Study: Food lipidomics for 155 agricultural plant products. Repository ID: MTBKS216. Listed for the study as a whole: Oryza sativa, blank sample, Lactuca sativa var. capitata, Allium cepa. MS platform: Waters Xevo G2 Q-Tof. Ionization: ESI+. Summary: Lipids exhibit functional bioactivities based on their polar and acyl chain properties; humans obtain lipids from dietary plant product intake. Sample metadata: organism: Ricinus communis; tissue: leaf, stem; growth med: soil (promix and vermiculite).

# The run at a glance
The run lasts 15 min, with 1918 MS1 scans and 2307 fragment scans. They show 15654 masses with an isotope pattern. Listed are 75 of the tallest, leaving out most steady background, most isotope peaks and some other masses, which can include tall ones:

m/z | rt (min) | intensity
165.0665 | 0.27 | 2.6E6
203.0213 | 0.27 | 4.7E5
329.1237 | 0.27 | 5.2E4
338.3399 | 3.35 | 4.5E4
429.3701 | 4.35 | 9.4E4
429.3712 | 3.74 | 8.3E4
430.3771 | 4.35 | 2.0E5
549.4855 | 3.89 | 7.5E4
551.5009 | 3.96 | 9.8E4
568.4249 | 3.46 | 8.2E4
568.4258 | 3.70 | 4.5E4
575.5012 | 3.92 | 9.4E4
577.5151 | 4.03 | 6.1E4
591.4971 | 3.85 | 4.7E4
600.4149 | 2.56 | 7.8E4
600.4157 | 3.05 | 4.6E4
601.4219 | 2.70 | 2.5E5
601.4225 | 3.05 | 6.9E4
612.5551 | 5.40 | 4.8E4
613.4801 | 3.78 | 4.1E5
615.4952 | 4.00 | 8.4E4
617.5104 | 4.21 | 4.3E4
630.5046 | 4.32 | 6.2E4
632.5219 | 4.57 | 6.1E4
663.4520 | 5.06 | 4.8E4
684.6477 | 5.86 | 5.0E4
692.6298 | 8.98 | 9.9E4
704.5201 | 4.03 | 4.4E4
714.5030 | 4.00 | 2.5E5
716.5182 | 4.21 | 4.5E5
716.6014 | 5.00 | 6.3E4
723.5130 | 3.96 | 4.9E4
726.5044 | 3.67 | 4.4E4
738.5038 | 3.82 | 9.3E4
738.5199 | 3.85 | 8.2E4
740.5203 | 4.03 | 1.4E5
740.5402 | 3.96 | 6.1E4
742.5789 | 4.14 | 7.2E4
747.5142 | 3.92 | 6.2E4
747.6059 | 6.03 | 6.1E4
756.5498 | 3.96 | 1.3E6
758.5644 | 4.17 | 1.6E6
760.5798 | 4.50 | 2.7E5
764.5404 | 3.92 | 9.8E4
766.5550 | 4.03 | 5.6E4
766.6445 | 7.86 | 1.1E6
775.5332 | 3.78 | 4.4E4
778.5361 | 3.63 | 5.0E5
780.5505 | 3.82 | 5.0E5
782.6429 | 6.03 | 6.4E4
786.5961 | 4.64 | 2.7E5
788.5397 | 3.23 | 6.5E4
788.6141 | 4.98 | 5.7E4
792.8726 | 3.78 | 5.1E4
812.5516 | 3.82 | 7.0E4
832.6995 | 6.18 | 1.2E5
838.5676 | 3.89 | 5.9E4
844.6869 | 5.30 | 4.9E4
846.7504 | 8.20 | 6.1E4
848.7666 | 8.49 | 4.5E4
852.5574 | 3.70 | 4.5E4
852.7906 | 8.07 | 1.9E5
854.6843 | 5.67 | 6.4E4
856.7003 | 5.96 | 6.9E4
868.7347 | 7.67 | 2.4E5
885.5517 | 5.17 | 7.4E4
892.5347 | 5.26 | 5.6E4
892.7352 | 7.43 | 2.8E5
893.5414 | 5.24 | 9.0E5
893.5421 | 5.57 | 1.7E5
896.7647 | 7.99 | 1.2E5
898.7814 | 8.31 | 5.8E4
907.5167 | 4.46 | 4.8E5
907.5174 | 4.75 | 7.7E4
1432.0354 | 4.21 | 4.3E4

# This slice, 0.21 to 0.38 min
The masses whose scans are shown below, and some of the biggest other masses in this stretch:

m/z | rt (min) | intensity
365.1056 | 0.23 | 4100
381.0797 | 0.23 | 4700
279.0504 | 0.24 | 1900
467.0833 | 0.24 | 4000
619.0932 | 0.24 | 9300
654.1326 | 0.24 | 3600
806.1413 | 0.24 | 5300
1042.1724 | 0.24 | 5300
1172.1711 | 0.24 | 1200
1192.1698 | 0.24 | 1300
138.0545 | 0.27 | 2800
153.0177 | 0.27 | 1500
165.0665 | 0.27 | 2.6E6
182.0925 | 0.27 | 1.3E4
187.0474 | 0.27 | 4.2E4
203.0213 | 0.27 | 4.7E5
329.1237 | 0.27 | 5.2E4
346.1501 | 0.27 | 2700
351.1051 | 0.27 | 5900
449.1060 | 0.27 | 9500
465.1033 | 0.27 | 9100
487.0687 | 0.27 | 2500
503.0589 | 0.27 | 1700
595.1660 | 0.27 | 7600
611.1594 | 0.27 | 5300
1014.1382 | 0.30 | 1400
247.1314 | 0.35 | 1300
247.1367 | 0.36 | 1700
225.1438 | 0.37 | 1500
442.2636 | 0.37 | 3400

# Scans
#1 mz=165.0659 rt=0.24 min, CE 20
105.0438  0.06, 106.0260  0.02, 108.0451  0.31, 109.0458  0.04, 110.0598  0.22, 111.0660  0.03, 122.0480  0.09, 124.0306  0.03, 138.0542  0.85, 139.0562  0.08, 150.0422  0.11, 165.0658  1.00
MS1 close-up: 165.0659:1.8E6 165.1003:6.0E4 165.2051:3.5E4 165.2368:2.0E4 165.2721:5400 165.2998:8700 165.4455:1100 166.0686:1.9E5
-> [M+H]+, C8H8N2O2, COc1ccn(C)c(=O)c1C#N, ricinine [level 2] A positional isomer or stereoisomer could give the same spectrum.
Assigned peaks: m/z 108.0451 C6H6NO+; m/z 110.0598 C6H8NO+; m/z 122.0480 C6H6N2O+•; m/z 138.0542 C7H8NO2+; m/z 150.0422 C7H6N2O2+•; m/z 165.0658 C8H9N2O2+ (precursor)

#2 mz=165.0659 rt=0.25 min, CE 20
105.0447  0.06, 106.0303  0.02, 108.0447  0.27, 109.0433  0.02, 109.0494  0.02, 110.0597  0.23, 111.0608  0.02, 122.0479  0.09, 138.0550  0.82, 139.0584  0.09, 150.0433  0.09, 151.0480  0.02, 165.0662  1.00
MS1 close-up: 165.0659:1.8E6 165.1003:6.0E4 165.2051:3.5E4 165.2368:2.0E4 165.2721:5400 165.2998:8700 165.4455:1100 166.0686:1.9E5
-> Level 2: ricinine | C8H8N2O2 | [M+H]+ | COc1ccn(C)c(=O)c1C#N.
Assigned peaks: m/z 108.0447 C6H6NO+; m/z 110.0597 C6H8NO+; m/z 122.0479 C6H6N2O+•; m/z 138.0550 C7H8NO2+; m/z 150.0433 C7H6N2O2+•; m/z 165.0662 C8H9N2O2+ (precursor)

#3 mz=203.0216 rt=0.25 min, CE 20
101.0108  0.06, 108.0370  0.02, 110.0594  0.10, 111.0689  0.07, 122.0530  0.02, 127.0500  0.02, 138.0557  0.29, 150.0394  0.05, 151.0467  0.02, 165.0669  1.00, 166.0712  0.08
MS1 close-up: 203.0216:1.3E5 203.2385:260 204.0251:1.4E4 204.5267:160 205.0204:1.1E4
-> Appears at about the same time as scan 1, and together they fit one molecule, C8H8N2O2, as [M+H]+ there and [M+K]+ here. That would make the ion C8H8KN2O2+.

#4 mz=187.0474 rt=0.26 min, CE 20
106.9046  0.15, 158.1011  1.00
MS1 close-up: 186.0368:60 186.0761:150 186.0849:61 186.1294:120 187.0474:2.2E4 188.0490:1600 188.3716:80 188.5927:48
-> Comes out with scan 1, and together they fit one molecule, C8H8N2O2, as [M+H]+ there and [M+Na]+ here. The ion is then C8H8N2NaO2+.

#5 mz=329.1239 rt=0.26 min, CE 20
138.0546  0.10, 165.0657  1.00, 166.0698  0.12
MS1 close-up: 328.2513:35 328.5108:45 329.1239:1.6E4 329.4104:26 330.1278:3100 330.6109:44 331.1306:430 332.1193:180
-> Comes out with scan 1, and the two masses fit one molecule, C8H8N2O2, as [M+H]+ there and [2M+H]+ here. The ion is then C16H17N4O4+.
Assigned peaks: m/z 138.0546 C7H8NO2+; m/z 165.0657 C8H9N2O2+

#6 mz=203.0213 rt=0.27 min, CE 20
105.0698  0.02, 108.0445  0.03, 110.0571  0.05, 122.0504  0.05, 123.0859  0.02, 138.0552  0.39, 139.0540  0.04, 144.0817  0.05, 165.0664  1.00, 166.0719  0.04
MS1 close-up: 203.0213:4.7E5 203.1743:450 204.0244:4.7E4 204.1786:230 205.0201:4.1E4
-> Comes out with scan 1, and the two masses fit one molecule, C8H8N2O2, as [M+H]+ there and [M+K]+ here. The ion is then C8H8KN2O2+.

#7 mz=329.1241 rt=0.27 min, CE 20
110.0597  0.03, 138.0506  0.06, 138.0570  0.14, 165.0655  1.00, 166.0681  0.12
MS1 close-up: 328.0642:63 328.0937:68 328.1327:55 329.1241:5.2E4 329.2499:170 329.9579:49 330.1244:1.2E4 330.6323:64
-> Appears at about the same time as scan 1, and together they fit one molecule, C8H8N2O2, as [M+H]+ there and [2M+H]+ here. That would make the ion C16H17N4O4+.
Assigned peaks: m/z 165.0655 C8H9N2O2+

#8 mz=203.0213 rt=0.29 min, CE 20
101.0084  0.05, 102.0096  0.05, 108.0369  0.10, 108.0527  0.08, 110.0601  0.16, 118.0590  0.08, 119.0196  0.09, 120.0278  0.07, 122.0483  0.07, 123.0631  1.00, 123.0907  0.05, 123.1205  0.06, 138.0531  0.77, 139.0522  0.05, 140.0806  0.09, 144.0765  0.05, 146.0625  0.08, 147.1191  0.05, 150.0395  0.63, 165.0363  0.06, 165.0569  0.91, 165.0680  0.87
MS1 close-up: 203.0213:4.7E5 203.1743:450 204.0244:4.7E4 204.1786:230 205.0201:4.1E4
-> Comes out with scan 1, and the two masses fit one molecule, C8H8N2O2, as [M+H]+ there and [M+K]+ here. So this ion is probably C8H8KN2O2+.

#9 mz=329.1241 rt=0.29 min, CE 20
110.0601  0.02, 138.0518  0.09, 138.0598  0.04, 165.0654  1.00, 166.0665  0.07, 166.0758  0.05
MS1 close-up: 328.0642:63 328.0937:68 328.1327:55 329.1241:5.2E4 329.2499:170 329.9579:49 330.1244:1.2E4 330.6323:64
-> Comes out with scan 1, and the two masses fit one molecule, C8H8N2O2, as [M+H]+ there and [2M+H]+ here. So this ion is probably C16H17N4O4+.
Assigned peaks: m/z 165.0654 C8H9N2O2+

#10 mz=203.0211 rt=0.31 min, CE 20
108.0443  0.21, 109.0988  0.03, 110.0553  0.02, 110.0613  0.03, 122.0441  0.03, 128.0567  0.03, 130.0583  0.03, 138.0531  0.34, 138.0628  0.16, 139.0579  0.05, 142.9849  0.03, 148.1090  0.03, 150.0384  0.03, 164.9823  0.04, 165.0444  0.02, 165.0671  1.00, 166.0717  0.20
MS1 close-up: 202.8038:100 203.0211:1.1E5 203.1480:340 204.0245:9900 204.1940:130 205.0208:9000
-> Comes out with scan 1, and the two masses fit one molecule, C8H8N2O2, as [M+H]+ there and [M+K]+ here. The ion is then C8H8KN2O2+.

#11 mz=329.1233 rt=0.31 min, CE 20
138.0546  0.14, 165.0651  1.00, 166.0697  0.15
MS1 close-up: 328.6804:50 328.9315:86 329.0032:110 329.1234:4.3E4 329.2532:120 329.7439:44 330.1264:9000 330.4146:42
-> Elutes with scan 1, and the two masses fit one molecule, C8H8N2O2, as [M+H]+ there and [2M+H]+ here. So this ion is probably C16H17N4O4+.
Assigned peaks: m/z 138.0546 C7H8NO2+; m/z 165.0651 C8H9N2O2+

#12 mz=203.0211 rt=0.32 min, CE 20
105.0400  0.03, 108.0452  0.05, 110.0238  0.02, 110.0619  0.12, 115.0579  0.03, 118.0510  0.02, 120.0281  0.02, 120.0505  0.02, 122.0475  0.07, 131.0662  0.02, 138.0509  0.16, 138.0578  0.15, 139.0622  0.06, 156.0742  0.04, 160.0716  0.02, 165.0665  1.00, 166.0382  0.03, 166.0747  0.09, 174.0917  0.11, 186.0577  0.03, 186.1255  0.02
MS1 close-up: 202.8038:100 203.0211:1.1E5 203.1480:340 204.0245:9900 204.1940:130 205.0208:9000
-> Appears at about the same time as scan 1, and the two masses fit one molecule, C8H8N2O2, as [M+H]+ there and [M+K]+ here. So this ion is probably C8H8KN2O2+.

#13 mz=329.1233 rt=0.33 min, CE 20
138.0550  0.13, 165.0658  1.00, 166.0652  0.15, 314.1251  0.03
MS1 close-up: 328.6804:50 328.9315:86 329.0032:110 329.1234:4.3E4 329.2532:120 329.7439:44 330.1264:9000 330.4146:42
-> Appears at about the same time as scan 1, and together they fit one molecule, C8H8N2O2, as [M+H]+ there and [2M+H]+ here. So this ion is probably C16H17N4O4+.
Assigned peaks: m/z 138.0550 C7H8NO2+; m/z 165.0658 C8H9N2O2+; m/z 166.0652 C12H8N+

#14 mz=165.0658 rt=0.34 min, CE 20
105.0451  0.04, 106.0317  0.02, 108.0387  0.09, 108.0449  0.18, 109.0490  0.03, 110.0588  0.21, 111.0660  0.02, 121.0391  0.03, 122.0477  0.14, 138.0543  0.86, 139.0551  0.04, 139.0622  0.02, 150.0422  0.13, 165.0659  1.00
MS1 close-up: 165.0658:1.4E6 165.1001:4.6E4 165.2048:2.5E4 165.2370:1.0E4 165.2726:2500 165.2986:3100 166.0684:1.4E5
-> [M+H]+ of C8H8N2O2, probably ricinine, COc1ccn(C)c(=O)c1C#N. (p = 0.75).
Assigned peaks: m/z 105.0451 C6H5N2+; m/z 108.0449 C6H6NO+; m/z 122.0477 C6H6N2O+•; m/z 138.0543 C7H8NO2+; m/z 150.0422 C7H6N2O2+•; m/z 165.0659 C8H9N2O2+ (precursor)
Chance of each structure for C8H8N2O2 [M+H]+: ricinine, COc1ccn(C)c(=O)c1C#N (0.75); COc1cc[nH]c(=O)c1CC#N (in silico) (0.04); not listed (0.21)

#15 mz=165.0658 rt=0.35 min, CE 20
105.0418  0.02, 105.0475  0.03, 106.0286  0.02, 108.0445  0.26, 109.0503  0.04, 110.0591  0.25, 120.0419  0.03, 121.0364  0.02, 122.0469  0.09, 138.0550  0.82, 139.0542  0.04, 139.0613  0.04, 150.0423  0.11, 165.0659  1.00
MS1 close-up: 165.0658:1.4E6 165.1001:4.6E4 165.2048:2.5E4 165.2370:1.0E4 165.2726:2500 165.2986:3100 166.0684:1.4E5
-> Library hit: ricinine; C8H8N2O2; [M+H]+; COc1ccn(C)c(=O)c1C#N. A positional isomer or stereoisomer could give the same spectrum.
Assigned peaks: m/z 108.0445 C6H6NO+; m/z 110.0591 C6H8NO+; m/z 122.0469 C6H6N2O+•; m/z 138.0550 C7H8NO2+; m/z 150.0423 C7H6N2O2+•; m/z 165.0659 C8H9N2O2+ (precursor)

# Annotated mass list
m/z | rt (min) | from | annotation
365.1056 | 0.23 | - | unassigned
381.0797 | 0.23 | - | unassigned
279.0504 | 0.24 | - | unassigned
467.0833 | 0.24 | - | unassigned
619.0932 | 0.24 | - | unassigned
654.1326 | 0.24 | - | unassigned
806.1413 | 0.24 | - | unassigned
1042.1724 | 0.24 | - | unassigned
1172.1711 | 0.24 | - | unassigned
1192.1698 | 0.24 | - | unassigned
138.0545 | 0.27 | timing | probably an in-source fragment of the molecule that gives 203.0213 (C8H8N2O2)
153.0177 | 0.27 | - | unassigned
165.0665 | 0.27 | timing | probably [M+H]+ of the molecule that gives 203.0213 (C8H8N2O2)
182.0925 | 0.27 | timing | probably [M+NH4]+ of the molecule that gives 203.0213 (C8H8N2O2)
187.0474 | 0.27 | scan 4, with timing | probably [M+Na]+ of the molecule that gives 203.0213 (C8H8N2O2)
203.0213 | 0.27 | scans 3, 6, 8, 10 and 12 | probably C8H8KN2O2+ (the spectrum may be mixed), which with 165.0665, 187.0474, 182.0925, 329.1237, 351.1051, 346.1501 and 138.0545 fits [M+K]+ of C8H8N2O2
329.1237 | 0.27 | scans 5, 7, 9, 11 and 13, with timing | probably [2M+H]+ of the molecule that gives 203.0213 (C8H8N2O2)
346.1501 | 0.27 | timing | probably [2M+NH4]+ of the molecule that gives 203.0213 (C8H8N2O2)
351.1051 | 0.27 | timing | probably [2M+Na]+ of the molecule that gives 203.0213 (C8H8N2O2)
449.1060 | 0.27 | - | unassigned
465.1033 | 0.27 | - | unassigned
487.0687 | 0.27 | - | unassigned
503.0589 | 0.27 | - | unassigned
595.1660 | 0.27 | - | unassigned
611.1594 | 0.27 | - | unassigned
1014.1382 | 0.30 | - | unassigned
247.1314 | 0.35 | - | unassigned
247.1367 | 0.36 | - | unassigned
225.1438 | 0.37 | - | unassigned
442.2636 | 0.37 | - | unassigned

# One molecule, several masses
- At 0.27 min, 8 masses probably come from one molecule, C8H8N2O2: 203.0213 [M+K]+, 165.0665 [M+H]+, 187.0474 [M+Na]+, 182.0925 [M+NH4]+, 329.1237 [2M+H]+, 351.1051 [2M+Na]+, 346.1501 [2M+NH4]+ and 138.0545 fragment.